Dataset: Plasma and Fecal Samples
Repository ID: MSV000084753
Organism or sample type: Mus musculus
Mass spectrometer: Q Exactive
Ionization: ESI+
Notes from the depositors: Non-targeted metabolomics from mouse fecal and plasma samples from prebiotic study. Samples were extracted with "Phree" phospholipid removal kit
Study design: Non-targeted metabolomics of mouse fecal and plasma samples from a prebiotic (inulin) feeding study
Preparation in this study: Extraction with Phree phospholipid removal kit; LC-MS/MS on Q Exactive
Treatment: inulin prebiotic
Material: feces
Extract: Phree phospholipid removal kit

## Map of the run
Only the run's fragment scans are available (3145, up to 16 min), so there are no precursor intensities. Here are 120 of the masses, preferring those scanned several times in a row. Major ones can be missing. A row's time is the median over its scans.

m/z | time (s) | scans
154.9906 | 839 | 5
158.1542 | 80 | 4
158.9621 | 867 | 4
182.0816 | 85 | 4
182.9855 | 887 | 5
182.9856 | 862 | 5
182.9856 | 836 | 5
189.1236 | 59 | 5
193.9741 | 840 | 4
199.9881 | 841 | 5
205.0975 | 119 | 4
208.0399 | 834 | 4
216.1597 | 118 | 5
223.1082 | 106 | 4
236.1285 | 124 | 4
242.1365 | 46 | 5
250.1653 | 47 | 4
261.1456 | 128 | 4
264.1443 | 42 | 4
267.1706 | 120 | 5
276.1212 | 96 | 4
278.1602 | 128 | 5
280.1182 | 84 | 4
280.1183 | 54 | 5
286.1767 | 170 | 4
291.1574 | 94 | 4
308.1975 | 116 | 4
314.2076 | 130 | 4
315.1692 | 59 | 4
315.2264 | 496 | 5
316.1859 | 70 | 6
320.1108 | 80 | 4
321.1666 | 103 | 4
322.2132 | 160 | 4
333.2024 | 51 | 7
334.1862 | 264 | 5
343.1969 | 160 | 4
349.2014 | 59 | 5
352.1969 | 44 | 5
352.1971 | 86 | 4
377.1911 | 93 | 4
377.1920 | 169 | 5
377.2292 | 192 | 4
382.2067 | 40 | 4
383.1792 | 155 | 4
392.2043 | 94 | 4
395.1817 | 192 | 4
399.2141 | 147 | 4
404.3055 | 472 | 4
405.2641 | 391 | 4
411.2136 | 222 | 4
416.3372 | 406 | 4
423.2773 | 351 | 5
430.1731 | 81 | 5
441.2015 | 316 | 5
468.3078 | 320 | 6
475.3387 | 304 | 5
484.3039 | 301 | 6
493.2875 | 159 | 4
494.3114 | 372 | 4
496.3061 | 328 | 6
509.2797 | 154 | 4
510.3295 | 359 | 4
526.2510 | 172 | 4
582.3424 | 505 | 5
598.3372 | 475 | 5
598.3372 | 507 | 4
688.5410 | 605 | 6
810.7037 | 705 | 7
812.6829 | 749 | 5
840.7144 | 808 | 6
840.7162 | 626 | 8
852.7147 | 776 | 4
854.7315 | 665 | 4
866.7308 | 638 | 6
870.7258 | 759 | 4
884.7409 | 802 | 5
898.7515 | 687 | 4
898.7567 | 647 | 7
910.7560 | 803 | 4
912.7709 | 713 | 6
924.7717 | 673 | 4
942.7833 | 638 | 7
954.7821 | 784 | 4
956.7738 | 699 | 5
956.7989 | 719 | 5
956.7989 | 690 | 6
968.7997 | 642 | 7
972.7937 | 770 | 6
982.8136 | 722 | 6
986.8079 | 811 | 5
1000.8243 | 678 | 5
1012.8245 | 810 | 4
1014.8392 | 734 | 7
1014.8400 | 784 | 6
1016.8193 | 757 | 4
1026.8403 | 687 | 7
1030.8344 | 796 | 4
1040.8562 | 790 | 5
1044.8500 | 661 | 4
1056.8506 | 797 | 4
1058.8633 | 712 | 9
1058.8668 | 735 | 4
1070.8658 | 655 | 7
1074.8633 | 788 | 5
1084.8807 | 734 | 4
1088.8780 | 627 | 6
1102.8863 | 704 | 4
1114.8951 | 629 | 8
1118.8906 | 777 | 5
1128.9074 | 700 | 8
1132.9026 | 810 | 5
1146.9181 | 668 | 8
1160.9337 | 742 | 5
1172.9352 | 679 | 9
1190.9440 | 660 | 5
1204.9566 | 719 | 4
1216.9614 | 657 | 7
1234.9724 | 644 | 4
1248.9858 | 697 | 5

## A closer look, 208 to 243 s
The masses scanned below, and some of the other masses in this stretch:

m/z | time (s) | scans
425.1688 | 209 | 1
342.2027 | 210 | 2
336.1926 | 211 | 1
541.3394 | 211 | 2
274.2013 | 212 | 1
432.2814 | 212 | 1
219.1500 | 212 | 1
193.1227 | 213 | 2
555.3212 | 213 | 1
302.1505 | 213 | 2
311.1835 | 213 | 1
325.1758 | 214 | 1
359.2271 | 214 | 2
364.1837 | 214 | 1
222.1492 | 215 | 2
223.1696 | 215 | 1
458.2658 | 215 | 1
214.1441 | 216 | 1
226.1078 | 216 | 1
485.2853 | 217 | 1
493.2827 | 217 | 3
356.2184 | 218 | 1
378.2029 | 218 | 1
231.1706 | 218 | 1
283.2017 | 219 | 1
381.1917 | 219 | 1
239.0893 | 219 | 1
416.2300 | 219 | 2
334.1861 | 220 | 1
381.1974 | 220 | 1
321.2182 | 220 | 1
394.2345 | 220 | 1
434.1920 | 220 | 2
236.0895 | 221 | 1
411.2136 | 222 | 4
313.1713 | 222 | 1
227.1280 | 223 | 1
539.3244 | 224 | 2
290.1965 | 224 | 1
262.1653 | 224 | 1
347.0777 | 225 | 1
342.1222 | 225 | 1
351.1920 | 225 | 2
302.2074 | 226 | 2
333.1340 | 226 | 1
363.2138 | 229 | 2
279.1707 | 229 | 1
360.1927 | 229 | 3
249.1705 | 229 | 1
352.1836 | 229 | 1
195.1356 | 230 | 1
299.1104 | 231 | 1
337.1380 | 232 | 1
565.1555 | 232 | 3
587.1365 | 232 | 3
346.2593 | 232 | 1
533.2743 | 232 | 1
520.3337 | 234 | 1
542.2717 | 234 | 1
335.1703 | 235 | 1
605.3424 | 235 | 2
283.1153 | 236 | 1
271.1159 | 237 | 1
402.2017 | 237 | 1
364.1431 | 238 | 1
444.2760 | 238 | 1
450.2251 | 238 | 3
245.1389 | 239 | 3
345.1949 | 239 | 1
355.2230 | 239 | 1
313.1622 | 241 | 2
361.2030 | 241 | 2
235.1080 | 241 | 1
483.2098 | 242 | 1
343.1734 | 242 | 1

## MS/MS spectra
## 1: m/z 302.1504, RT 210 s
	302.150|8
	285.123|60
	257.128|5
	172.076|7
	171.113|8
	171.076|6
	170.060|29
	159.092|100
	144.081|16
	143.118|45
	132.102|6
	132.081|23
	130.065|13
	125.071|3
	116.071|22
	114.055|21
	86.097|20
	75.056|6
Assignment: Level 3: C16H19N3O3 | [M+H]+ | trp-pro or isomer | NC(Cc1c[nH]c2ccccc12)C(=O)N1CCCC1C(=O)O.
Peak assignments: m/z 132.081 C9H10N+; m/z 144.081 C10H10N+; m/z 159.092 C10H11N2+; m/z 170.060 C11H8NO+; m/z 257.128 C15H17N2O2+ (CH3NO lost); m/z 285.123 C16H17N2O3+ (NH3 lost); m/z 302.150 C16H20N3O3+ precursor

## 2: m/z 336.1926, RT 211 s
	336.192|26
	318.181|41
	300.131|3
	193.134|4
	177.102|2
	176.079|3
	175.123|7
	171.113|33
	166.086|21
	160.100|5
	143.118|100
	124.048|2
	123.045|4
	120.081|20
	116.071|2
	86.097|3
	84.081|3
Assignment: Ion C17H26N3O4+, likely [M+H]+ of C17H25N3O4; structure open. Estimated probability 0.77.
Chance of each structure for C17H25N3O4 [M+H]+: Gly-Leu-Phe, CC(C)CC(NC(=O)CN)C(=O)NC(Cc1ccccc1)C(=O)O (0.13); CC(C)CC(N)C(=O)N(C(=O)CN)C(Cc1ccccc1)C(=O)O (0.04); other (0.83)
Peak assignments: m/z 120.081 C8H10N+; m/z 143.118 C7H15N2O+; m/z 166.086 C9H12NO2+; m/z 171.113 C8H15N2O2+; m/z 175.123 C11H15N2+; m/z 193.134 C11H17N2O+; m/z 318.181 C17H24N3O3+ (H2O lost); m/z 336.192 C17H26N3O4+ precursor

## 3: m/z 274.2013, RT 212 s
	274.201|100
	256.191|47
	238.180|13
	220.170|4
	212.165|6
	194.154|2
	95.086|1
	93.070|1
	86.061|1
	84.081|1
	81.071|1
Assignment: Ion C14H28NO4+, likely [M+H]+ of C14H27NO4; structure open. Estimated probability 0.96.
Peak assignments: m/z 194.154 C12H20NO+; m/z 212.165 C12H22NO2+ (C2H6O2 lost); m/z 220.170 C14H22NO+ (3 H2O lost); m/z 238.180 C14H24NO2+ (2 H2O lost); m/z 256.191 C14H26NO3+ (H2O lost); m/z 274.201 C14H28NO4+ precursor

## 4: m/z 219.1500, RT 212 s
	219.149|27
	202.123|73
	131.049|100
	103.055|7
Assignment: Tentatively Cinnamoyl putrescin, NCCCCNC(=O)C=Cc1ccccc1 (C13H18N2O, [M+H]+). Estimated probability 0.67. Class: Cinnamic acids and derivatives.
Chance of each structure for C13H18N2O [M+H]+: Cinnamoyl putrescin, NCCCCNC(=O)C=Cc1ccccc1 (0.67); other (0.33)
Peak assignments: m/z 103.055 C8H7+; m/z 131.049 C9H7O+ (C4H12N2 lost); m/z 202.123 C13H16NO+ (NH3 lost); m/z 219.149 C13H19N2O+ precursor

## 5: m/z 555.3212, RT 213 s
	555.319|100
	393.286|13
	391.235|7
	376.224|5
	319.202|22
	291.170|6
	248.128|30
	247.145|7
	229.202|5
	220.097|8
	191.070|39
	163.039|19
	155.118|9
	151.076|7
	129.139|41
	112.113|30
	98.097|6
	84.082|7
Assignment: Ion C30H43N4O6+, likely [M+H]+ of C30H42N4O6; structure open. Estimated probability 0.94.
Peak assignments: m/z 84.082 C5H10N+; m/z 98.097 C6H12N+; m/z 112.113 C7H14N+; m/z 129.139 C7H17N2+; m/z 151.076 C9H11O2+; m/z 155.118 C8H15N2O+; m/z 163.039 C9H7O3+; m/z 191.070 C11H11O3+; m/z 220.097 C12H14NO3+; m/z 229.202 C11H25N4O+; m/z 247.145 C14H19N2O2+; m/z 248.128 C14H18NO3+; m/z 291.170 C16H23N2O3+; m/z 319.202 C18H27N2O3+; m/z 376.224 C20H30N3O4+; m/z 391.235 C20H31N4O4+; m/z 393.286 C21H37N4O3+; m/z 555.319 C30H43N4O6+ precursor

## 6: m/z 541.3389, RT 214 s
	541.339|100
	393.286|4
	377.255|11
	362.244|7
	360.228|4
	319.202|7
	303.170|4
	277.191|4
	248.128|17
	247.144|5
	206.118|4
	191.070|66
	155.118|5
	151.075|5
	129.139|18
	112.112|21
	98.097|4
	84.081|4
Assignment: Ion C30H45N4O5+, likely [M+H]+ of C30H44N4O5; structure open. Estimated probability 0.90.
Peak assignments: m/z 84.081 C5H10N+; m/z 98.097 C6H12N+; m/z 112.112 C7H14N+; m/z 129.139 C7H17N2+; m/z 151.075 C9H11O2+; m/z 155.118 C8H15N2O+; m/z 191.070 C11H11O3+; m/z 206.118 C12H16NO2+; m/z 247.144 C14H19N2O2+; m/z 248.128 C14H18NO3+; m/z 277.191 C16H25N2O2+; m/z 303.170 C17H23N2O3+; m/z 319.202 C18H27N2O3+; m/z 360.228 C20H30N3O3+; m/z 362.244 C20H32N3O3+; m/z 377.255 C20H33N4O3+; m/z 393.286 C21H37N4O3+; m/z 541.339 C30H45N4O5+ precursor

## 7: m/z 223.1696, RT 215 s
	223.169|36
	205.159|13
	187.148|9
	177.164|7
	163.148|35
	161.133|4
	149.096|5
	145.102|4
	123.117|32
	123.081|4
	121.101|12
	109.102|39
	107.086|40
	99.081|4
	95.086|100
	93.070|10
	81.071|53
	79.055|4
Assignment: The ion is C14H23O2+. Estimated probability 1.00.
Peak assignments: m/z 79.055 C6H7+; m/z 81.071 C6H9+; m/z 93.070 C7H9+; m/z 95.086 C7H11+; m/z 99.081 C6H11O+; m/z 107.086 C8H11+; m/z 109.102 C8H13+; m/z 121.101 C9H13+; m/z 123.117 C9H15+; m/z 149.096 C10H13O+ (C4H10O lost); m/z 161.133 C12H17+ (C2H6O2 lost); m/z 163.148 C12H19+ (C2H4O2 lost); m/z 177.164 C13H21+ (CH2O2 lost); m/z 187.148 C14H19+ (2 H2O lost); m/z 205.159 C14H21O+ (H2O lost); m/z 223.169 C14H23O2+ precursor

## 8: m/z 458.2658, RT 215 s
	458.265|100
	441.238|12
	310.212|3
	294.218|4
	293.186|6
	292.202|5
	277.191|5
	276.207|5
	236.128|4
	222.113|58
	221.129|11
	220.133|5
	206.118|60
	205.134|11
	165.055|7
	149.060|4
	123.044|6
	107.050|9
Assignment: Ion C25H36N3O5+, likely [M+H]+ of C25H35N3O5; structure open. Estimated probability 0.93. Class: Phenols.
Chance of each structure for C25H35N3O5 [M+H]+: NCCCCN(CCCNC(=O)CCc1ccc(O)cc1)C(=O)CCc1ccc(O)c(O)c1 (in silico) (0.05); O=C(CCc1ccc(O)c(O)c1)NCCCCNCCCNC(=O)CCc1ccc(O)cc1 (in silico) (0.05); other (0.90)
Peak assignments: m/z 107.050 C7H7O+; m/z 123.044 C7H7O2+; m/z 149.060 C9H9O2+; m/z 165.055 C9H9O3+; m/z 205.134 C12H17N2O+; m/z 206.118 C12H16NO2+; m/z 220.133 C13H18NO2+; m/z 221.129 C12H17N2O2+; m/z 222.113 C12H16NO3+; m/z 236.128 C13H18NO3+; m/z 276.207 C16H26N3O+; m/z 277.191 C16H25N2O2+; m/z 292.202 C16H26N3O2+; m/z 293.186 C16H25N2O3+; m/z 294.218 C16H28N3O2+; m/z 310.212 C16H28N3O3+; m/z 441.238 C25H33N2O5+ (NH3 lost); m/z 458.265 C25H36N3O5+ precursor

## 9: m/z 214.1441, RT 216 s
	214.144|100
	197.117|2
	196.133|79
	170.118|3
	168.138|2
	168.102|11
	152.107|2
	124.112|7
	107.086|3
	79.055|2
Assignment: The ion is C11H20NO3+. Estimated probability 0.99.
Peak assignments: m/z 124.112 C8H14N+ (C3H6O3 lost); m/z 168.102 C9H14NO2+ (C2H6O lost); m/z 170.118 C9H16NO2+ (C2H4O lost); m/z 196.133 C11H18NO2+ (H2O lost); m/z 214.144 C11H20NO3+ precursor

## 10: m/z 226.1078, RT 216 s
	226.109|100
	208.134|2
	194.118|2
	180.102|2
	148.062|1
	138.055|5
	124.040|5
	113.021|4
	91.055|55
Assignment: The ion is C11H16NO4+. Estimated probability 1.00.
Peak assignments: m/z 91.055 C7H7+; m/z 124.040 C6H6NO2+; m/z 138.055 C7H8NO2+ (C4H8O2 lost); m/z 226.109 C11H16NO4+ precursor

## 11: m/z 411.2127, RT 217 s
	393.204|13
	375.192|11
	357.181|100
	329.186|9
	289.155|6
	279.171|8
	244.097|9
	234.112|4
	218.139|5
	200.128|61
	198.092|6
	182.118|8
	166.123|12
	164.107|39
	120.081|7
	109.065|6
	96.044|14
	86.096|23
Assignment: Ion C20H31N2O7+, likely [M+H]+ of C20H30N2O7; structure open. Estimated probability 0.96. Class: Carboxylic acids and derivatives.
Peak assignments: m/z 86.096 C5H12N+; m/z 96.044 C5H6NO+; m/z 109.065 C7H9O+; m/z 120.081 C8H10N+; m/z 164.107 C10H14NO+; m/z 166.123 C10H16NO+; m/z 182.118 C10H16NO2+; m/z 198.092 C13H12NO+; m/z 200.128 C10H18NO3+; m/z 218.139 C10H20NO4+; m/z 234.112 C13H16NO3+; m/z 279.171 C15H23N2O3+; m/z 289.155 C16H21N2O3+; m/z 329.186 C19H25N2O3+; m/z 357.181 C20H25N2O4+ (3 H2O lost); m/z 375.192 C20H27N2O5+ (2 H2O lost); m/z 393.204 C20H29N2O6+ (H2O lost)

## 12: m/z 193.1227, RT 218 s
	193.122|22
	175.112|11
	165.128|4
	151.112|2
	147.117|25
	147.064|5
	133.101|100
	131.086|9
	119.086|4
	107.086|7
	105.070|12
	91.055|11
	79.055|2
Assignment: The ion is C12H17O2+. Estimated probability 1.00.
Peak assignments: m/z 91.055 C7H7+; m/z 105.070 C8H9+ (C4H8O2 lost); m/z 107.086 C8H11+ (C4H6O2 lost); m/z 119.086 C9H11+ (C3H6O2 lost); m/z 131.086 C10H11+ (C2H6O2 lost); m/z 133.101 C10H13+ (C2H4O2 lost); m/z 147.117 C11H15+ (CH2O2 lost); m/z 165.128 C11H17O+ (CO lost); m/z 175.112 C12H15O+ (H2O lost); m/z 193.122 C12H17O2+ precursor

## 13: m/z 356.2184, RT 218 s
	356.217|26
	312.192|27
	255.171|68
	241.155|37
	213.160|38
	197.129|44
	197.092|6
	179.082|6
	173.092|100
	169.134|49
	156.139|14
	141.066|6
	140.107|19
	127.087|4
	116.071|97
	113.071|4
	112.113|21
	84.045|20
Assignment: Best ion formula, uncertain: C17H30N3O5+. Estimated probability 0.54.
Peak assignments: m/z 84.045 C4H6NO+; m/z 112.113 C7H14N+; m/z 113.071 C5H9N2O+; m/z 116.071 C5H10NO2+; m/z 140.107 C8H14NO+; m/z 141.066 C6H9N2O2+; m/z 156.139 C9H18NO+; m/z 169.134 C9H17N2O+; m/z 173.092 C7H13N2O3+; m/z 179.082 C9H11N2O2+; m/z 197.092 C9H13N2O3+; m/z 197.129 C10H17N2O2+; m/z 213.160 C11H21N2O2+; m/z 241.155 C12H21N2O3+; m/z 255.171 C13H23N2O3+; m/z 312.192 C15H26N3O4+ (C2H4O lost); m/z 356.217 C17H30N3O5+ precursor

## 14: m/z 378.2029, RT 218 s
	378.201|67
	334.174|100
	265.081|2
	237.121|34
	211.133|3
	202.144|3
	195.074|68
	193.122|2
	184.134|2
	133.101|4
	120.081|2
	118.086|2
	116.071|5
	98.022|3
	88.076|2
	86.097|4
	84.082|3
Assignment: Best ion formula, uncertain: C19H28N3O5+. Another ion of the same compound would help confirm this.

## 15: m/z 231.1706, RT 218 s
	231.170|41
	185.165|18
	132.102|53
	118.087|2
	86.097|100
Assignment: Ion C11H23N2O3+, likely [M+H]+ of C11H22N2O3; structure open. Estimated probability 0.99.
Chance of each structure for C11H22N2O3 [M+H]+: Valylleucine, CC(C)CC(NC(=O)C(N)C(C)C)C(=O)O (0.25); ValylIsoleucine, CCC(C)C(NC(=O)C(N)C(C)C)C(=O)O (0.11); Leucylvaline, CC(C)CC(N)C(=O)NC(C(=O)O)C(C)C (0.04); other (0.60)
Peak assignments: m/z 86.097 C5H12N+; m/z 132.102 C6H14NO2+ (C5H9NO lost); m/z 185.165 C10H21N2O+ (CH2O2 lost); m/z 231.170 C11H23N2O3+ precursor

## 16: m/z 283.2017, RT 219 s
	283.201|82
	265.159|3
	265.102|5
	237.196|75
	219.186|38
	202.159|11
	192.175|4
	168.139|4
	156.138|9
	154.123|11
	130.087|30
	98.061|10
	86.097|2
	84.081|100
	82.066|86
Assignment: The ion is C15H27N2O3+. Estimated probability 0.96. Class: Carboxylic acids and derivatives.
Peak assignments: m/z 82.066 C5H8N+; m/z 84.081 C5H10N+; m/z 98.061 C5H8NO+; m/z 130.087 C6H12NO2+; m/z 154.123 C9H16NO+; m/z 156.138 C9H18NO+; m/z 202.159 C14H20N+; m/z 219.186 C14H23N2+ (CH2O2 + H2O lost); m/z 237.196 C14H25N2O+ (CH2O2 lost); m/z 283.201 C15H27N2O3+ precursor

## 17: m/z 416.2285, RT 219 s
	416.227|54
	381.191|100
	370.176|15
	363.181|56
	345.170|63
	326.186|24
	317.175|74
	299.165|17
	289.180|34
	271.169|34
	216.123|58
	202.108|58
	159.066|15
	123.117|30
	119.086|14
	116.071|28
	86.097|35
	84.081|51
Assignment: The ion is C20H34NO8+. Estimated probability 0.99.
Peak assignments: m/z 119.086 C9H11+; m/z 123.117 C9H15+; m/z 159.066 C7H11O4+; m/z 202.108 C9H16NO4+; m/z 216.123 C10H18NO4+; m/z 271.169 C18H23O2+; m/z 289.180 C18H25O3+; m/z 299.165 C19H23O3+; m/z 317.175 C19H25O4+; m/z 345.170 C20H25O5+; m/z 363.181 C20H27O6+ (2 H2O + NH3 lost); m/z 381.191 C20H29O7+ (H2O + NH3 lost); m/z 416.227 C20H34NO8+ precursor

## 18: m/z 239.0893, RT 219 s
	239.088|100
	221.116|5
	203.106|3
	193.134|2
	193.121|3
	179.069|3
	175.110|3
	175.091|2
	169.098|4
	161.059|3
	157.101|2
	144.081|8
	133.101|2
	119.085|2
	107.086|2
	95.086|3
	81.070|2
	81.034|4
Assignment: Mass differences fit C2H4O2 to 179.069. Small ions: 169.098 C8H13N2O2+, 144.081 C10H10N+, 133.101 C10H13+, 119.085 C9H11+, 107.086 C8H11+, 95.086 C7H11+, 81.070 C6H9+, 81.034 C5H5O+. No formula scored well. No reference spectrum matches.

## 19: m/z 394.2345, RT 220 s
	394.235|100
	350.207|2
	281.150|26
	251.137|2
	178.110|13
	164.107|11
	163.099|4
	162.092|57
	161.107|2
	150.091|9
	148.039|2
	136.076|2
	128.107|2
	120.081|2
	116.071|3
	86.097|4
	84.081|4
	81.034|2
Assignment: Best ion formula, uncertain: C20H32N3O5+. Estimated probability 0.74.
Peak assignments: m/z 84.081 C5H10N+; m/z 86.097 C5H12N+; m/z 116.071 C5H10NO2+; m/z 150.091 C9H12NO+; m/z 162.092 C10H12NO+; m/z 164.107 C10H14NO+; m/z 178.110 C10H14N2O+•; m/z 281.150 C14H21N2O4+; m/z 394.235 C20H32N3O5+ precursor

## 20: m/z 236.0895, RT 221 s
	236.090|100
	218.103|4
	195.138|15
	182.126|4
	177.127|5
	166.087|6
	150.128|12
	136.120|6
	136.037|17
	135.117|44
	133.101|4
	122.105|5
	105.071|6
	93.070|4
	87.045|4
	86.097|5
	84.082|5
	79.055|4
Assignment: Best ion formula, uncertain: C10H15NNaO4+. Another ion of the same compound would help confirm this.

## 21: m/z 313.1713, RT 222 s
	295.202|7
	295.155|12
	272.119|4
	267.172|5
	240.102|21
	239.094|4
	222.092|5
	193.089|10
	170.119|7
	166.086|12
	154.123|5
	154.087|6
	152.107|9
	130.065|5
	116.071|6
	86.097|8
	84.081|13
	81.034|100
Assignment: Small ions: 170.119 C9H16NO2+, 154.123 C9H16NO+, 154.087 C8H12NO2+, 116.071 C5H10NO2+, 86.097 C5H12N+, 84.081 C5H10N+, 81.034 C5H5O+. No formula scored well. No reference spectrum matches.

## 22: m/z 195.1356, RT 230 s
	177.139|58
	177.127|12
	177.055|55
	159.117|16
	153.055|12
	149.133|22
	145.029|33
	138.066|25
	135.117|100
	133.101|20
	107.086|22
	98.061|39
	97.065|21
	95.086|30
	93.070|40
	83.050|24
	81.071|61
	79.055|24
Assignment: Small ions: 138.066 C6H8N3O+. No formula scored well. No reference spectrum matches.

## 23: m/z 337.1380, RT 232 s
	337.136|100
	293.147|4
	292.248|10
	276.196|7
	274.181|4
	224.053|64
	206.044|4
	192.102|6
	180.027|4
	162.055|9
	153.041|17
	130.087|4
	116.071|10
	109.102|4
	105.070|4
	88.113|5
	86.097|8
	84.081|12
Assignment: Ion C14H22N2NaO6+, likely [M+Na]+ of C14H22N2O6; structure open. Another ion of the same compound would help confirm this. Estimated probability 0.80.
Peak assignments: m/z 84.081 C5H10N+; m/z 86.097 C5H12N+; m/z 88.113 C5H14N+; m/z 105.070 C8H9+; m/z 109.102 C8H13+; m/z 116.071 C5H10NO2+; m/z 130.087 C6H12NO2+; m/z 162.055 C9H8NO2+; m/z 180.027 C6H7NNaO4+; m/z 192.102 C11H14NO2+; m/z 206.044 C8H9NNaO4+; m/z 224.053 C8H11NNaO5+; m/z 293.147 C13H22N2NaO4+ (CO2 lost); m/z 337.136 C14H22N2NaO6+ precursor

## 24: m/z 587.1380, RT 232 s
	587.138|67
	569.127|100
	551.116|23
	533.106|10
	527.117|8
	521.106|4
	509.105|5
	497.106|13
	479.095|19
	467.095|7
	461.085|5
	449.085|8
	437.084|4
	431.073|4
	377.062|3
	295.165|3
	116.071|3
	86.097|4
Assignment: Tentatively Schaftoside, O=c1cc(-c2ccc(O)cc2)oc2c(C3OCC(O)C(O)C3O)c(O)c(C3OC(CO)C(O)C(O)C3O)c(O)c12 (C26H28O14, [M+Na]+). Estimated probability 0.62. Class: Flavonoids.
Chance of each structure for C26H28O14 [M+Na]+: Schaftoside, O=c1cc(-c2ccc(O)cc2)oc2c(C3OCC(O)C(O)C3O)c(O)c(C3OC(CO)C(O)C(O)C3O)c(O)c12 (0.62); Isoschaftoside, O=c1cc(-c2ccc(O)cc2)oc2c(C3OC(CO)C(O)C(O)C3O)c(O)c(C3OCC(O)C(O)C3O)c(O)c12 (0.11); COc1ccc(-c2cc(=O)c3c(O)c(C4OCC(O)C(O)C4O)c(O)c(C4OCC(O)C(O)C4O)c3o2)cc1O (0.03); other (0.24)
Peak assignments: m/z 437.084 C21H18NaO9+; m/z 449.085 C22H18NaO9+; m/z 467.095 C22H20NaO10+; m/z 479.095 C23H20NaO10+; m/z 497.106 C23H22NaO11+ (C3H6O3 lost); m/z 509.105 C24H22NaO11+ (C2H6O3 lost); m/z 527.117 C24H24NaO12+ (C2H4O2 lost); m/z 569.127 C26H26NaO13+ (H2O lost); m/z 587.138 C26H28NaO14+ precursor

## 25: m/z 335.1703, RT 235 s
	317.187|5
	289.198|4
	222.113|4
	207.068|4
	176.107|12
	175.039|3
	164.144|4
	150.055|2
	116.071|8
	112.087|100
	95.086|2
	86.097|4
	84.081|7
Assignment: Small ions: 116.071 C5H10NO2+, 84.081 C5H10N+. Tentative formulas, best first: C16H23N4O4+, score 0.12. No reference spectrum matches.

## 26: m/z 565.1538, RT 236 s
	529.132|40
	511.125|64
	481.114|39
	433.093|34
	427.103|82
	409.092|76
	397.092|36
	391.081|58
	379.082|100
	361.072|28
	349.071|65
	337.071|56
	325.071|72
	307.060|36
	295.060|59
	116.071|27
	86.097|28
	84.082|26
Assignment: Elutes with scan 24, and together they fit one molecule, C26H28O14, as [M+Na]+ there and [M+H]+ here. Without that clue: Mass differences fit 2 H2O to 529.132, 3 H2O to 511.125. Small ions: 116.071 C5H10NO2+, 86.097 C5H12N+, 84.082 C5H10N+. Possible markers: 86.097 (leucine or isoleucine immonium), 84.082 (lysine or pipecolate immonium). No formula scored well. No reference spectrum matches.

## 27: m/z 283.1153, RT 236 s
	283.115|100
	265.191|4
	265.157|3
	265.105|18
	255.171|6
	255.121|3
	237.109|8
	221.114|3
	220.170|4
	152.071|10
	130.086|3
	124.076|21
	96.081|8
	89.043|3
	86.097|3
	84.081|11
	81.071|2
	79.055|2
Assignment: Mass differences fit H2O to 265.105, CO to 255.121, CH2O2 to 237.109. Small ions: 130.086 C6H12NO2+, 124.076 C7H10NO+, 96.081 C6H10N+, 86.097 C5H12N+, 84.081 C5H10N+, 81.071 C6H9+, 79.055 C6H7+. Possible markers: 84.081 (lysine or pipecolate immonium). No formula scored well. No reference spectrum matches.

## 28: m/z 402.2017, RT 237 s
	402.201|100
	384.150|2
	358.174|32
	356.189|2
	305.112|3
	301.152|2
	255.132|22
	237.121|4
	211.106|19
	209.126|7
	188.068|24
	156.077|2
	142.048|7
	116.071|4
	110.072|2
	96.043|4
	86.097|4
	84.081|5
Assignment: [M+Na]+ of C19H29N3O5; a weak lead is Ile-Thr-Phe, CCC(C)C(N)C(=O)NC(C(=O)NC(Cc1ccccc1)C(=O)O)C(C)O or something close to it. Estimated probability 0.52. Class: Polypeptides.
Peak assignments: m/z 84.081 C5H10N+; m/z 86.097 C5H12N+; m/z 96.043 C3H7NNaO+; m/z 110.072 C5H8N3+; m/z 116.071 C5H10NO2+; m/z 142.048 C4H9NNaO3+; m/z 156.077 C6H10N3O2+; m/z 188.068 C9H11NNaO2+; m/z 209.126 C9H18N2NaO2+; m/z 211.106 C8H16N2NaO3+; m/z 237.121 C10H18N2NaO3+; m/z 255.132 C10H20N2NaO4+; m/z 301.152 C15H22N2NaO3+; m/z 305.112 C13H18N2NaO5+ (C6H11N lost); m/z 358.174 C17H25N3NaO4+ (C2H4O lost); m/z 402.201 C19H29N3NaO5+ precursor

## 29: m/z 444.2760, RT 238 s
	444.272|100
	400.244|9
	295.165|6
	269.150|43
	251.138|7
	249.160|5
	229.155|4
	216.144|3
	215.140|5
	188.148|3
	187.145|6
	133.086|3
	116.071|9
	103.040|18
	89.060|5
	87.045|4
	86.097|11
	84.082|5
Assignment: Small ions: 133.086 C6H13O3+, 116.071 C5H10NO2+, 103.040 C4H7O3+, 89.060 C4H9O2+, 87.045 C4H7O2+, 86.097 C5H12N+, 84.082 C5H10N+. Possible markers: 86.097 (leucine or isoleucine immonium). No formula scored well. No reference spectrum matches.

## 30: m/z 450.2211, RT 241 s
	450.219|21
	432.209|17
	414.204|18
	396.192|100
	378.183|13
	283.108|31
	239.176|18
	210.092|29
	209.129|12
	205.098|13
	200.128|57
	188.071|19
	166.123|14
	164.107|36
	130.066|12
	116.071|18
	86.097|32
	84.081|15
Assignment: Ion C22H32N3O7+, likely [M+H]+ of C22H31N3O7; structure open. Estimated probability 0.76.
Peak assignments: m/z 84.081 C5H10N+; m/z 86.097 C5H12N+; m/z 116.071 C5H10NO2+; m/z 130.066 C9H8N+; m/z 164.107 C10H14NO+; m/z 166.123 C10H16NO+; m/z 188.071 C11H10NO2+; m/z 200.128 C10H18NO3+; m/z 205.098 C11H13N2O2+; m/z 209.129 C11H17N2O2+; m/z 210.092 C14H12NO+; m/z 239.176 C13H23N2O2+; m/z 378.183 C22H24N3O3+; m/z 396.192 C22H26N3O4+ (3 H2O lost); m/z 414.204 C22H28N3O5+ (2 H2O lost)

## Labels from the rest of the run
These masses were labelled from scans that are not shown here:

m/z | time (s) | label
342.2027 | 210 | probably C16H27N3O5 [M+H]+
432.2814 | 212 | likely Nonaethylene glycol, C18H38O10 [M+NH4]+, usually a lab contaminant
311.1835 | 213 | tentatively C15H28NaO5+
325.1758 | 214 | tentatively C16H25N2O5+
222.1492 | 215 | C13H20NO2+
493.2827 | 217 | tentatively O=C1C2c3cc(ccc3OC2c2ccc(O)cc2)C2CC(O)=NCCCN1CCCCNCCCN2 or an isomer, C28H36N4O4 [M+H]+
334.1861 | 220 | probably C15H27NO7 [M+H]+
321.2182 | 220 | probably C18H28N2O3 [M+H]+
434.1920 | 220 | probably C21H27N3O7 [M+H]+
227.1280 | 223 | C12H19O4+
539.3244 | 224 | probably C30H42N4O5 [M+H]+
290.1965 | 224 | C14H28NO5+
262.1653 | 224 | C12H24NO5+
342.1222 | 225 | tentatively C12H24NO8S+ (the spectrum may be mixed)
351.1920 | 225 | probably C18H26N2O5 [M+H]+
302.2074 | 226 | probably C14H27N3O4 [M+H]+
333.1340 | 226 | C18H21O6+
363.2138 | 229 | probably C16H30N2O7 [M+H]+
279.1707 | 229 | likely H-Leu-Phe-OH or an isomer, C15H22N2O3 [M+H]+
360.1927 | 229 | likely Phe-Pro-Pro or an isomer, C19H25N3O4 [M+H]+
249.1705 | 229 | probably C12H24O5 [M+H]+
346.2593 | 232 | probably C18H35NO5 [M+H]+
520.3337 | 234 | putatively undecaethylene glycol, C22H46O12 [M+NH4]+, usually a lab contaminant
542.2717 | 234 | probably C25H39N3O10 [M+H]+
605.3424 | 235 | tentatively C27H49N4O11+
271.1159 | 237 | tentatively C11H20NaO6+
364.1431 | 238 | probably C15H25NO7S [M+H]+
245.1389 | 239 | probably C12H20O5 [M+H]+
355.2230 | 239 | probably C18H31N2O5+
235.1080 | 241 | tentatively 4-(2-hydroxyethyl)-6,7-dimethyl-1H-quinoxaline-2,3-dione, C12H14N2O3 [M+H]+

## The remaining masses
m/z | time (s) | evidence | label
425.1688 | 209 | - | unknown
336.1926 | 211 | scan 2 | probably C17H25N3O4 [M+H]+
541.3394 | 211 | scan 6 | probably C30H44N4O5 [M+H]+
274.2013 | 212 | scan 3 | probably C14H27NO4 [M+H]+
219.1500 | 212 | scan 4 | tentatively Cinnamoyl putrescin, C13H18N2O [M+H]+
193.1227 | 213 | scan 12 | C12H17O2+
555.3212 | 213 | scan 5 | probably C30H42N4O6 [M+H]+
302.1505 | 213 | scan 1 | tentatively trp-pro or an isomer, C16H19N3O3 [M+H]+
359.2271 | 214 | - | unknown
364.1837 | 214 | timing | probably [M+Na]+ of the molecule that gives 342.2027 (C16H27N3O5)
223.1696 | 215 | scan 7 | C14H23O2+
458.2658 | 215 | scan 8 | probably C25H35N3O5 [M+H]+
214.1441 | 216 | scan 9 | C11H20NO3+
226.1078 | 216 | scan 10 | C11H16NO4+
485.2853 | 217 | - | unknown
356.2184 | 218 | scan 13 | tentatively C17H30N3O5+
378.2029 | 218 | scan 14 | tentatively C19H28N3O5+
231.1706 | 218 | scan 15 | probably C11H22N2O3 [M+H]+
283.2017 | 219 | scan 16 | C15H27N2O3+
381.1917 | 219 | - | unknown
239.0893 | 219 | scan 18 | unknown
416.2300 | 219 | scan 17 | C20H34NO8+
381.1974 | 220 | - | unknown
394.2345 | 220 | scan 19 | tentatively C20H32N3O5+
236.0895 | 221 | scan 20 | tentatively C10H15NNaO4+
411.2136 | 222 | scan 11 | probably C20H30N2O7 [M+H]+
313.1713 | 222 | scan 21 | unknown
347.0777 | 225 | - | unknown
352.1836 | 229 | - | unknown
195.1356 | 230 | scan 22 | unknown
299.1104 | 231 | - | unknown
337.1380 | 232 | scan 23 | probably C14H22N2O6 [M+Na]+
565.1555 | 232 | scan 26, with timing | probably [M+H]+ of the molecule that gives 587.1365 (tentatively Schaftoside)
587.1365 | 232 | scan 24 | tentatively Schaftoside, C26H28O14 [M+Na]+
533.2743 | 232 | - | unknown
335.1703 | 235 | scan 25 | unknown
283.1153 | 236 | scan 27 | unknown
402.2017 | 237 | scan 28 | tentatively Ile-Thr-Phe or an isomer, C19H29N3O5 [M+Na]+
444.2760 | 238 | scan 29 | unknown
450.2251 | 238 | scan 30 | probably C22H31N3O7 [M+H]+
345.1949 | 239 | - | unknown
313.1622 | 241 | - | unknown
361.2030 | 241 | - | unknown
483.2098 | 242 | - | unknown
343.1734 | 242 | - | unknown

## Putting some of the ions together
- At 210 s, 2 masses probably come from one molecule, C16H27N3O5: 342.2027 [M+H]+ and 364.1837 [M+Na]+.
- At 232 s, 2 masses probably come from one molecule, tentatively Schaftoside (C26H28O14): 587.1365 [M+Na]+ and 565.1555 [M+H]+.